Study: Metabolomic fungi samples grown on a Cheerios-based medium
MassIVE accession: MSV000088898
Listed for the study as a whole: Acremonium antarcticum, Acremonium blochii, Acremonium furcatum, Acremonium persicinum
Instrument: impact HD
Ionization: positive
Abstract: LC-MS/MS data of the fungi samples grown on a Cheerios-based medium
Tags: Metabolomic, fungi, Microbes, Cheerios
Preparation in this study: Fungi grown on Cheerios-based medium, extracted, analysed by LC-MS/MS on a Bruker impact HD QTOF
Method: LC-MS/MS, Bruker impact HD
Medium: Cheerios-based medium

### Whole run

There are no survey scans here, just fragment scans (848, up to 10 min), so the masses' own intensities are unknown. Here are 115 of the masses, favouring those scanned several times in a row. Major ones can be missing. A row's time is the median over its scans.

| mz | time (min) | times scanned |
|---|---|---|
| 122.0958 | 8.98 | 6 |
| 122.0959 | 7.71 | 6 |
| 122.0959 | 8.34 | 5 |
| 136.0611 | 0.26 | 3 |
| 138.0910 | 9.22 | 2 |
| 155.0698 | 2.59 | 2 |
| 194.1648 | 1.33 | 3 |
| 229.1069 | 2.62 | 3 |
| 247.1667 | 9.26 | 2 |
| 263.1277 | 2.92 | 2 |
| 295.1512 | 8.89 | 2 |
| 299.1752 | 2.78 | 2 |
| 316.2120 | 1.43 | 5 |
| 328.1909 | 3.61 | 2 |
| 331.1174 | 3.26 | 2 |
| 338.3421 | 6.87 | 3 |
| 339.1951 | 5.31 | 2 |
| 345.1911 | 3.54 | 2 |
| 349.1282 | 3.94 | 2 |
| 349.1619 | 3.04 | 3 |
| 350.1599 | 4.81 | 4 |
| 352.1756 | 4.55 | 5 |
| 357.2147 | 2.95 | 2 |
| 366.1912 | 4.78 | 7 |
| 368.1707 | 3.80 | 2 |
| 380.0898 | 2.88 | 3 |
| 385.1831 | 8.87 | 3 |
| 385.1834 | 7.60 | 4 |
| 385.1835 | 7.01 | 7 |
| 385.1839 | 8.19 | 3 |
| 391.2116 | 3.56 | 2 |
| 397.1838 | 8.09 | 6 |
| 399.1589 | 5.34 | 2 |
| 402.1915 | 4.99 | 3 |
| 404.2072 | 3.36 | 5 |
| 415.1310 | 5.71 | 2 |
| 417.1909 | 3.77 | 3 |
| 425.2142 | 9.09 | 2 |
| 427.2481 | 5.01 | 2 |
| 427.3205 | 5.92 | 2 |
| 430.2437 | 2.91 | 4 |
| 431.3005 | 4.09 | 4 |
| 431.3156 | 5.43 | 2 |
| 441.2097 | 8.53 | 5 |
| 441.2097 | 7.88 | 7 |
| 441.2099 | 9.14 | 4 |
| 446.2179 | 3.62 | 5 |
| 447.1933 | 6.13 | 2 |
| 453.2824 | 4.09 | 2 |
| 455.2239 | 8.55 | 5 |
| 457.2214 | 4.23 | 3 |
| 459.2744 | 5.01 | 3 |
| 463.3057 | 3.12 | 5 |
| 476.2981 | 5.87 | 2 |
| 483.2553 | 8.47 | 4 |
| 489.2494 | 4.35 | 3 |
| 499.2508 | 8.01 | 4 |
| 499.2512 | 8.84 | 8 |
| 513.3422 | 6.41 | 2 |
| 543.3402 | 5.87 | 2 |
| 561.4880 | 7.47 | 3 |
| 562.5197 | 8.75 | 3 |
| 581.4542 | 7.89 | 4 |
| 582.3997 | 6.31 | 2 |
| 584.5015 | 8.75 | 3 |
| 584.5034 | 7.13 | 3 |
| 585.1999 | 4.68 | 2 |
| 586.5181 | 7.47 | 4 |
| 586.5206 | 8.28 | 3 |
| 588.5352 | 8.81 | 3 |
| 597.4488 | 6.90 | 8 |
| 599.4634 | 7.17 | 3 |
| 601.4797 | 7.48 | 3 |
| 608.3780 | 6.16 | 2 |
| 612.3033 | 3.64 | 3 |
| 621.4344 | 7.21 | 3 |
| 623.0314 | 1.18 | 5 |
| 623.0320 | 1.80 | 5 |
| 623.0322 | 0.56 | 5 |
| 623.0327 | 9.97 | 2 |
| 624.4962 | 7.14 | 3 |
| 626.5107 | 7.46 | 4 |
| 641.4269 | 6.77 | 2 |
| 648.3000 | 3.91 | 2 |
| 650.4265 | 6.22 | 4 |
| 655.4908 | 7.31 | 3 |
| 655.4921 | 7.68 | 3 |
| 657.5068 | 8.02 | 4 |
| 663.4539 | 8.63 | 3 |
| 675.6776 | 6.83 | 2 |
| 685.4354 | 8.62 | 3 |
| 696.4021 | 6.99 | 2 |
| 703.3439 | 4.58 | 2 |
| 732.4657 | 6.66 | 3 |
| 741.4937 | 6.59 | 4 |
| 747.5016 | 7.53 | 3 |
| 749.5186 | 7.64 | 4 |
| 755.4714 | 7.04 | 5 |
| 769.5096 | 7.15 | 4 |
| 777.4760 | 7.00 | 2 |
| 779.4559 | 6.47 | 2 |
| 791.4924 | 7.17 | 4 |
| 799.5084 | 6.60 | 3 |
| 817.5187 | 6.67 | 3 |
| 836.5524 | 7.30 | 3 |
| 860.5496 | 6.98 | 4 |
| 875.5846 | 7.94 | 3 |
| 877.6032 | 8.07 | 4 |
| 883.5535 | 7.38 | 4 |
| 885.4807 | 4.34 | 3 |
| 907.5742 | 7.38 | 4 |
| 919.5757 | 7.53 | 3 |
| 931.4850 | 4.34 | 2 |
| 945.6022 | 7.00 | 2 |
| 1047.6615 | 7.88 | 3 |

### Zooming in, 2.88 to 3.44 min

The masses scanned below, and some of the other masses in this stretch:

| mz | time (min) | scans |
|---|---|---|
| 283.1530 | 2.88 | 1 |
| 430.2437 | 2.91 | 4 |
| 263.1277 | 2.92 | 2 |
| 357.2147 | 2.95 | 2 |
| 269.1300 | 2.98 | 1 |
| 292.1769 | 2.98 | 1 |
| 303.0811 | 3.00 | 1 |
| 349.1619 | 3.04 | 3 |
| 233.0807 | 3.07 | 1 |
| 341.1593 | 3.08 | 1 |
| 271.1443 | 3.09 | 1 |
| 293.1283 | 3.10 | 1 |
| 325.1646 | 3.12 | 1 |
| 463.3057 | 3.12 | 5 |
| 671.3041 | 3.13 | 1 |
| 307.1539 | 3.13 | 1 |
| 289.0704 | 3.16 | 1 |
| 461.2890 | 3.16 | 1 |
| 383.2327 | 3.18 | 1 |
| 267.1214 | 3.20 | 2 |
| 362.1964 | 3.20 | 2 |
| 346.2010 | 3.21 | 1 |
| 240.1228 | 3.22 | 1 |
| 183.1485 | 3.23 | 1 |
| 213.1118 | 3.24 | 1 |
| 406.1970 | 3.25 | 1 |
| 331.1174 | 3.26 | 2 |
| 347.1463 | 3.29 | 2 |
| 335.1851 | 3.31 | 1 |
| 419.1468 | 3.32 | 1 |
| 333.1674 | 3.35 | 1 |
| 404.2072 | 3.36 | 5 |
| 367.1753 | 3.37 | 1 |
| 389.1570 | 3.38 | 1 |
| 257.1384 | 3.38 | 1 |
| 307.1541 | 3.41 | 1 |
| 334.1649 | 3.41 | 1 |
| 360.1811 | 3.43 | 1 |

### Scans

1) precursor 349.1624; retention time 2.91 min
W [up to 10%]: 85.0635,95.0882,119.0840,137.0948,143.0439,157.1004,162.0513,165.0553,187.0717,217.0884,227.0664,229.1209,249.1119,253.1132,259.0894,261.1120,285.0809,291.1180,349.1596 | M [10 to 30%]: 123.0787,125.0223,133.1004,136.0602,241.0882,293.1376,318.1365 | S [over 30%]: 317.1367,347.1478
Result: Tentative composition C17H26NaO6+. Another ion of the same compound would help confirm this.

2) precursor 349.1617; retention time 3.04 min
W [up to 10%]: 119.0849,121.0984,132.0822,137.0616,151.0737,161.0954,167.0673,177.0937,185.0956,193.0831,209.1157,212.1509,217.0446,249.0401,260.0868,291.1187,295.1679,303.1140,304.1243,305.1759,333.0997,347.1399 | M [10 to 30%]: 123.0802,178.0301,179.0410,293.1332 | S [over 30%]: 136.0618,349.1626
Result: Small ions: 123.0802 C8H11O+, 119.0849 C9H11+.

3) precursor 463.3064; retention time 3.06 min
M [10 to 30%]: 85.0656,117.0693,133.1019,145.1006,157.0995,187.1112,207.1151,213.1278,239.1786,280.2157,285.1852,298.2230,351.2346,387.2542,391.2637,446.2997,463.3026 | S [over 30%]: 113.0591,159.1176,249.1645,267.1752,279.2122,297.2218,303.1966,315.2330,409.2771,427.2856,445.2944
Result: Tentative composition C27H43O6+. A better scan would help confirm this.

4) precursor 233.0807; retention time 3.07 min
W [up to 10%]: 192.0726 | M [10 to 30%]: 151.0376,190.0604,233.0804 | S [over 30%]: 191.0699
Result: Likely formula C13H12O4 ([M+H]+, ion C13H13O4+). A better scan would help confirm this.
Peak formulas, by exact mass: 151.0376 = C8H7O3+; 191.0699 = C11H11O3+; 233.0804 = C13H13O4+ (precursor)

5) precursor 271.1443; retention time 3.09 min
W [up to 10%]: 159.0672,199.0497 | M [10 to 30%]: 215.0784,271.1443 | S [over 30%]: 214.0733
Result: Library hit: Quinolactacin A; C16H18N2O2; [M+H]+; CCC(C)C1NC(=O)c2c1n(C)c1ccccc1c2=O.
Peak formulas, by exact mass: 199.0497 = C11H7N2O2+; 214.0733 = C12H10N2O2+•; 271.1443 = C16H19N2O2+ (precursor)

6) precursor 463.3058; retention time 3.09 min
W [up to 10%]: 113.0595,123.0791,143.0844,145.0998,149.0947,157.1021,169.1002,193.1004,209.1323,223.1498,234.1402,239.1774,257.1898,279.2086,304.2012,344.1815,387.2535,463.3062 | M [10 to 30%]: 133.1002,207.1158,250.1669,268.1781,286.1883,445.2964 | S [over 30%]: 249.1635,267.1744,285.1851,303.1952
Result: Likely formula C27H42O6 ([M+H]+, ion C27H43O6+). Likely class: Steroids and steroid derivatives.
Peak formulas, by exact mass: 113.0595 = C6H9O2+; 123.0791 = C8H11O+; 133.1002 = C10H13+; 143.0844 = C11H11+; 145.0998 = C11H13+; 149.0947 = C10H13O+; 169.1002 = C13H13+; 193.1004 = C15H13+; 207.1158 = C16H15+; 209.1323 = C16H17+; 239.1774 = C18H23+; 249.1635 = C19H21+; 257.1898 = C18H25O+; 285.1851 = C19H25O2+; 303.1952 = C19H27O3+; 463.3062 = C27H43O6+ (precursor)

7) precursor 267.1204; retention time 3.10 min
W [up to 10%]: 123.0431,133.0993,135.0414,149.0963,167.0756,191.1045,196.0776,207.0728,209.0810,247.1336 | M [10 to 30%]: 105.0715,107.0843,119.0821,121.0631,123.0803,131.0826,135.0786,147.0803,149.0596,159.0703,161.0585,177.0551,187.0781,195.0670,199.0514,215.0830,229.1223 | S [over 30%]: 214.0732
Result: Tentative composition C12H20NaO5+. The call may need more than this one scan. Much of the strong signal is not assigned to this ion.

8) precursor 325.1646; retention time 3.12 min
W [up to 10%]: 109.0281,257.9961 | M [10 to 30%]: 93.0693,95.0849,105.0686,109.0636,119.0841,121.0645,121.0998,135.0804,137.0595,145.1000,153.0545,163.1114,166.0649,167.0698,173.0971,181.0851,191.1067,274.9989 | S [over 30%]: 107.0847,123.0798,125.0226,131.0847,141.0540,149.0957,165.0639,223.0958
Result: Likely formula C17H24O6 ([M+H]+, ion C17H25O6+).
Peak formulas, by exact mass: 93.0693 = C7H9+; 95.0849 = C7H11+; 105.0686 = C8H9+; 107.0847 = C8H11+; 109.0281 = C6H5O2+; 109.0636 = C7H9O+; 119.0841 = C9H11+; 121.0645 = C8H9O+; 121.0998 = C9H13+; 123.0798 = C8H11O+; 125.0226 = C6H5O3+; 131.0847 = C10H11+; 135.0804 = C9H11O+; 137.0595 = C8H9O2+; 141.0540 = C7H9O3+; 145.1000 = C11H13+; 149.0957 = C10H13O+; 153.0545 = C8H9O3+; 163.1114 = C11H15O+; 181.0851 = C10H13O3+; 191.1067 = C12H15O2+; 223.0958 = C12H15O4+

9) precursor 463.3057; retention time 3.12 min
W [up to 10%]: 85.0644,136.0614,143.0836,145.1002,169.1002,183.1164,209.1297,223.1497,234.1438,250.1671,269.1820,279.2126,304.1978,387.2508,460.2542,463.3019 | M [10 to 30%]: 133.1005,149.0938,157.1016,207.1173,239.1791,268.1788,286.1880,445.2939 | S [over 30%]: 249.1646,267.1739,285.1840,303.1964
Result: Tentative composition C27H43O6+. A better scan would help confirm this.

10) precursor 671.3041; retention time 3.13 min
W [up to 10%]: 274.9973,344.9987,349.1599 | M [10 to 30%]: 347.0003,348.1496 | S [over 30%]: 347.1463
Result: Comes out with scan 8, and together they fit one molecule, C17H24O6, as [M+H]+ there and [2M+Na]+ here. So this ion is probably C34H48NaO12+.
Peak formulas, by exact mass: 349.1599 = C17H26NaO6+

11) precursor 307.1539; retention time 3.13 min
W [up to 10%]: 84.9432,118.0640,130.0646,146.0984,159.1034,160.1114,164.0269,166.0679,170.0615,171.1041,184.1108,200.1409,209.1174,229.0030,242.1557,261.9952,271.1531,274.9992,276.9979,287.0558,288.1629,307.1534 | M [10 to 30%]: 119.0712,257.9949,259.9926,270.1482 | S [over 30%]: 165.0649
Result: Comes out with scan 8, and together they fit one molecule, C17H24O6, as [M+H]+ there and [M+H-H2O]+ here. That would make the ion C17H23O5+.

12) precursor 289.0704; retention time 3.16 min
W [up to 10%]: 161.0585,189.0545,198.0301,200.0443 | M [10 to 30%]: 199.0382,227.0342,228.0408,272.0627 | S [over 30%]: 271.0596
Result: Likely formula C15H12O6 ([M+H]+, ion C15H13O6+).
Peak formulas, by exact mass: 161.0585 = C10H9O2+; 189.0545 = C11H9O3+; 199.0382 = C12H7O3+; 228.0408 = C13H8O4+•; 271.0596 = C15H11O5+

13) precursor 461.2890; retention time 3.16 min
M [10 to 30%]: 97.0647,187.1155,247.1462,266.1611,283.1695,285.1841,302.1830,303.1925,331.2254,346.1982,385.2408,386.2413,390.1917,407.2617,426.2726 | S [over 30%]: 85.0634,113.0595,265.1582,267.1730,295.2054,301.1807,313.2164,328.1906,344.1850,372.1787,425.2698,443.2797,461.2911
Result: Tentative composition C27H41O6+. A better scan would help confirm this.

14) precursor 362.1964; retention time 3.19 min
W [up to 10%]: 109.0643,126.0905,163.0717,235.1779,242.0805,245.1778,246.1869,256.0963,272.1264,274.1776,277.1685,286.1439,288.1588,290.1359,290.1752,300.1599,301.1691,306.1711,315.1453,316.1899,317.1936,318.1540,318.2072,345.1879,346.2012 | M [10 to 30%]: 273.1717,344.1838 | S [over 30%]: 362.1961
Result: The ion is C20H28NO5+.

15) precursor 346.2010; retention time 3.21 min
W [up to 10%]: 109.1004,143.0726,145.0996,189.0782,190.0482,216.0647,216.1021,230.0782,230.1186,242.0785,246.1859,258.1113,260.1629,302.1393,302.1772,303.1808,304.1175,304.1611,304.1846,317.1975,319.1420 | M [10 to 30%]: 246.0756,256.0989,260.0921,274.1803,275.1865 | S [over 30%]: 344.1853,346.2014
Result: Tentative composition C20H28NO4+.

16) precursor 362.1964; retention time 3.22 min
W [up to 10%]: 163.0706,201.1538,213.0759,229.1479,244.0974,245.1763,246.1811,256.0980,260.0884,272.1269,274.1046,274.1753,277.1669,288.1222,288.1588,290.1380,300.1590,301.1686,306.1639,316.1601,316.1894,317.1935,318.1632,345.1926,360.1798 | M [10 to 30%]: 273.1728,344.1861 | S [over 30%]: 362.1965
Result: Tentative composition C20H28NO5+.

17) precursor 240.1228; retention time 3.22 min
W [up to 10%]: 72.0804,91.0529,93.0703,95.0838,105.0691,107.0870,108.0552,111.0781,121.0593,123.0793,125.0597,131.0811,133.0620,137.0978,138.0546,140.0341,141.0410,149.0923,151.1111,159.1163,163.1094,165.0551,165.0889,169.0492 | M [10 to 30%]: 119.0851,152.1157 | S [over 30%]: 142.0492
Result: [M+H]+ of C12H17NO4, probably Dihydroisoflavipucine, Cc1cc2c(c(=O)[nH]1)OC(C(O)CC(C)C)O2.
Peak formulas, by exact mass: 72.0804 = C4H10N+; 91.0529 = C7H7+; 93.0703 = C7H9+; 105.0691 = C8H9+; 119.0851 = C9H11+; 123.0793 = C8H11O+; 125.0597 = C7H9O2+; 138.0546 = C7H8NO2+; 140.0341 = C6H6NO3+; 142.0492 = C6H8NO3+; 151.1111 = C10H15O+; 169.0492 = C8H9O4+
Possible structures for C12H17NO4 [M+H]+ (probability): 83% Dihydroisoflavipucine, Cc1cc2c(c(=O)[nH]1)OC(C(O)CC(C)C)O2; 17% something else

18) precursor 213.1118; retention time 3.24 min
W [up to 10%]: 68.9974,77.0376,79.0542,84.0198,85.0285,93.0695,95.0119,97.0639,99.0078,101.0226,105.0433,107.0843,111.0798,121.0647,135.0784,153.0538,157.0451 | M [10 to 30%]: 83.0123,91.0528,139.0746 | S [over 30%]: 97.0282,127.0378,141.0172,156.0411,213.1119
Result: Likely formula C11H16O4 ([M+H]+, ion C11H17O4+). Likely class: Pyrans.
Peak formulas, by exact mass: 68.9974 = C3HO2+; 77.0376 = C6H5+; 79.0542 = C6H7+; 83.0123 = C4H3O2+; 85.0285 = C4H5O2+; 93.0695 = C7H9+; 95.0119 = C5H3O2+; 97.0282 = C5H5O2+; 97.0639 = C6H9O+; 99.0078 = C4H3O3+; 101.0226 = C4H5O3+; 107.0843 = C8H11+; 111.0798 = C7H11O+; 121.0647 = C8H9O+; 127.0378 = C6H7O3+; 139.0746 = C8H11O2+; 141.0172 = C6H5O4+; 153.0538 = C8H9O3+; 156.0411 = C7H8O4+•; 213.1119 = C11H17O4+ (precursor)
Possible structures for C11H16O4 [M+H]+ (probability): 21% 3-hydroxy-6-(hydroxymethyl)-2-pentylpyran-4-one, CCCCCc1oc(CO)cc(=O)c1O; 79% something else

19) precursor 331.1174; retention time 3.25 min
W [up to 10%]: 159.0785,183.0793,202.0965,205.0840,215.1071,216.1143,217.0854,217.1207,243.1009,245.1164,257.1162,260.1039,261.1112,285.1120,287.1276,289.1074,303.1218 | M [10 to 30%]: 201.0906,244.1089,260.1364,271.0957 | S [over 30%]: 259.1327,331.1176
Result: Likely formula C18H18O6 ([M+H]+, ion C18H19O6+).
Peak formulas, by exact mass: 183.0793 = C13H11O+; 201.0906 = C13H13O2+; 217.0854 = C13H13O3+; 217.1207 = C14H17O2+; 243.1009 = C15H15O3+; 244.1089 = C15H16O3+•; 245.1164 = C15H17O3+; 257.1162 = C16H17O3+; 259.1327 = C16H19O3+; 261.1112 = C15H17O4+; 271.0957 = C16H15O4+; 285.1120 = C17H17O4+; 287.1276 = C17H19O4+; 303.1218 = C17H19O5+; 331.1176 = C18H19O6+ (precursor)

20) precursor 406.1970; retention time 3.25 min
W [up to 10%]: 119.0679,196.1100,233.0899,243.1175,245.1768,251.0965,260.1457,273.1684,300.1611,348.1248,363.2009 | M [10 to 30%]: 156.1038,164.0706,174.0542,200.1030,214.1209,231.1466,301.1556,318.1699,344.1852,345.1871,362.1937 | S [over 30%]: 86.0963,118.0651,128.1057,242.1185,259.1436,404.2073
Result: Small ions: 118.0651 C8H8N+, 86.0963 C5H12N+.

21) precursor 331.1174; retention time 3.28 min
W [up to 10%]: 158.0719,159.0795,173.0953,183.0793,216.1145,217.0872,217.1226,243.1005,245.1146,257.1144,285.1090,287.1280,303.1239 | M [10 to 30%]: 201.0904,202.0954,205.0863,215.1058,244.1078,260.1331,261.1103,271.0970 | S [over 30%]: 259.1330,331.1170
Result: Likely formula C18H18O6 ([M+H]+, ion C18H19O6+).
Peak formulas, by exact mass: 159.0795 = C11H11O+; 173.0953 = C12H13O+; 183.0793 = C13H11O+; 201.0904 = C13H13O2+; 215.1058 = C14H15O2+; 243.1005 = C15H15O3+; 244.1078 = C15H16O3+•; 259.1330 = C16H19O3+; 261.1103 = C15H17O4+; 287.1280 = C17H19O4+; 331.1170 = C18H19O6+ (precursor)

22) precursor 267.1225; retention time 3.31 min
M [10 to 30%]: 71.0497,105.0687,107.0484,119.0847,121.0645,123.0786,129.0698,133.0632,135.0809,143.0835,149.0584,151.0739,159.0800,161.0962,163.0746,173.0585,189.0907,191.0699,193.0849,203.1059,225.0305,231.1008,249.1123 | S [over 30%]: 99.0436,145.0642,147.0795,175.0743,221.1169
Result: The ion is C14H19O5+.
Peak formulas, by exact mass: 71.0497 = C4H7O+; 99.0436 = C5H7O2+; 105.0687 = C8H9+; 107.0484 = C7H7O+; 119.0847 = C9H11+; 121.0645 = C8H9O+; 129.0698 = C10H9+; 145.0642 = C10H9O+; 147.0795 = C10H11O+; 149.0584 = C9H9O2+; 151.0739 = C9H11O2+; 159.0800 = C11H11O+; 161.0962 = C11H13O+; 163.0746 = C10H11O2+; 173.0585 = C11H9O2+; 175.0743 = C11H11O2+; 189.0907 = C12H13O2+; 191.0699 = C11H11O3+; 193.0849 = C11H13O3+; 203.1059 = C13H15O2+; 221.1169 = C13H17O3+; 231.1008 = C14H15O3+; 249.1123 = C14H17O4+

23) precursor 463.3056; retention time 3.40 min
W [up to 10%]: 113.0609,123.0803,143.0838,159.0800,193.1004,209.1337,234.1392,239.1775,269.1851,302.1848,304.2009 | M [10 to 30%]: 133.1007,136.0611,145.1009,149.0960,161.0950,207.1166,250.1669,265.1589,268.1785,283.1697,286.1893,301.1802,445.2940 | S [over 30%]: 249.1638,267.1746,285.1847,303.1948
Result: Likely formula C27H42O6 ([M+H]+, ion C27H43O6+). Likely class: Steroids and steroid derivatives.
Peak formulas, by exact mass: 123.0803 = C8H11O+; 133.1007 = C10H13+; 145.1009 = C11H13+; 149.0960 = C10H13O+; 159.0800 = C11H11O+; 161.0950 = C11H13O+; 193.1004 = C15H13+; 207.1166 = C16H15+; 239.1775 = C18H23+; 249.1638 = C19H21+; 285.1847 = C19H25O2+; 303.1948 = C19H27O3+; 445.2940 = C27H41O5+

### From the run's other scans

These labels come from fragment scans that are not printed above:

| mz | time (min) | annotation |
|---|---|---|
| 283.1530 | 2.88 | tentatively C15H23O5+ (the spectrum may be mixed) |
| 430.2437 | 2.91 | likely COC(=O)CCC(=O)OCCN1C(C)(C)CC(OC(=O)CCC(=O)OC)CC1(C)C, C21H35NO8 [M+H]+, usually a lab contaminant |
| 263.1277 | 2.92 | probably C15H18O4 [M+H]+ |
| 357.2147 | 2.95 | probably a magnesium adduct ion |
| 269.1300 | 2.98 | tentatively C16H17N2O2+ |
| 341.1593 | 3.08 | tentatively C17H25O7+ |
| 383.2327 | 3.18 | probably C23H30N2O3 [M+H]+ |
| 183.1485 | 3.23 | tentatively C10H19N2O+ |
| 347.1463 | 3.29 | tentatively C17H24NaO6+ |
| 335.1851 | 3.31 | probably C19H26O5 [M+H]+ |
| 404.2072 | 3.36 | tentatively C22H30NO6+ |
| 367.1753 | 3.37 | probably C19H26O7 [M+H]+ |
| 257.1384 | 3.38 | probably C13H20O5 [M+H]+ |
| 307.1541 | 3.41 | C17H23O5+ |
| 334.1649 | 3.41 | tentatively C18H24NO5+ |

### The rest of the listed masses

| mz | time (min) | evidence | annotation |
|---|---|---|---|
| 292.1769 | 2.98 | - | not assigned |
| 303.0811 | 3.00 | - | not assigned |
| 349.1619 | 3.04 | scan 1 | tentatively C17H26NaO6+ |
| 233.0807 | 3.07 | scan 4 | probably C13H12O4 [M+H]+ |
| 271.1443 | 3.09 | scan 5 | putatively Quinolactacin A, C16H18N2O2 [M+H]+ |
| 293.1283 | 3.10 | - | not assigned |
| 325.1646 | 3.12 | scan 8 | probably C17H24O6 [M+H]+ |
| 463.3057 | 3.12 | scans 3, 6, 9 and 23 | probably C27H42O6 [M+H]+ |
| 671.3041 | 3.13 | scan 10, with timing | probably [2M+Na]+ of the molecule that gives 325.1646 (C17H24O6) |
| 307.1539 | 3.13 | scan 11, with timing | probably [M+H-H2O]+ of the molecule that gives 325.1646 (C17H24O6) |
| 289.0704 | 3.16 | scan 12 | probably C15H12O6 [M+H]+ |
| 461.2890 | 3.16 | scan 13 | tentatively C27H41O6+ |
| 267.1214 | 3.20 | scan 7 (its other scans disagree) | tentatively C12H20NaO5+ (the spectrum may be mixed) |
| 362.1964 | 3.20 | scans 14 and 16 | probably C20H28NO5+ |
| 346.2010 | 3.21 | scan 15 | tentatively C20H28NO4+ |
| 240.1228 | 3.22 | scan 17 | likely Dihydroisoflavipucine, C12H17NO4 [M+H]+ |
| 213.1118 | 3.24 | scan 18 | probably C11H16O4 [M+H]+ |
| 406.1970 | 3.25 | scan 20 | not assigned |
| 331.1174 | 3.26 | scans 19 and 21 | probably C18H18O6 [M+H]+ |
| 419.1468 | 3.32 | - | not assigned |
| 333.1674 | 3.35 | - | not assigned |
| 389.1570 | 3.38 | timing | probably [M+Na]+ of the molecule that gives 367.1753 (C19H26O7) |
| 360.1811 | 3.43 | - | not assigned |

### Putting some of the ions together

- At 3.12 min, 3 masses probably come from one molecule, C17H24O6: 325.1646 [M+H]+, 307.1539 [M+H-H2O]+ and 671.3041 [2M+Na]+.
- At 3.37 min, 2 masses probably come from one molecule, C19H26O7: 367.1753 [M+H]+ and 389.1570 [M+Na]+.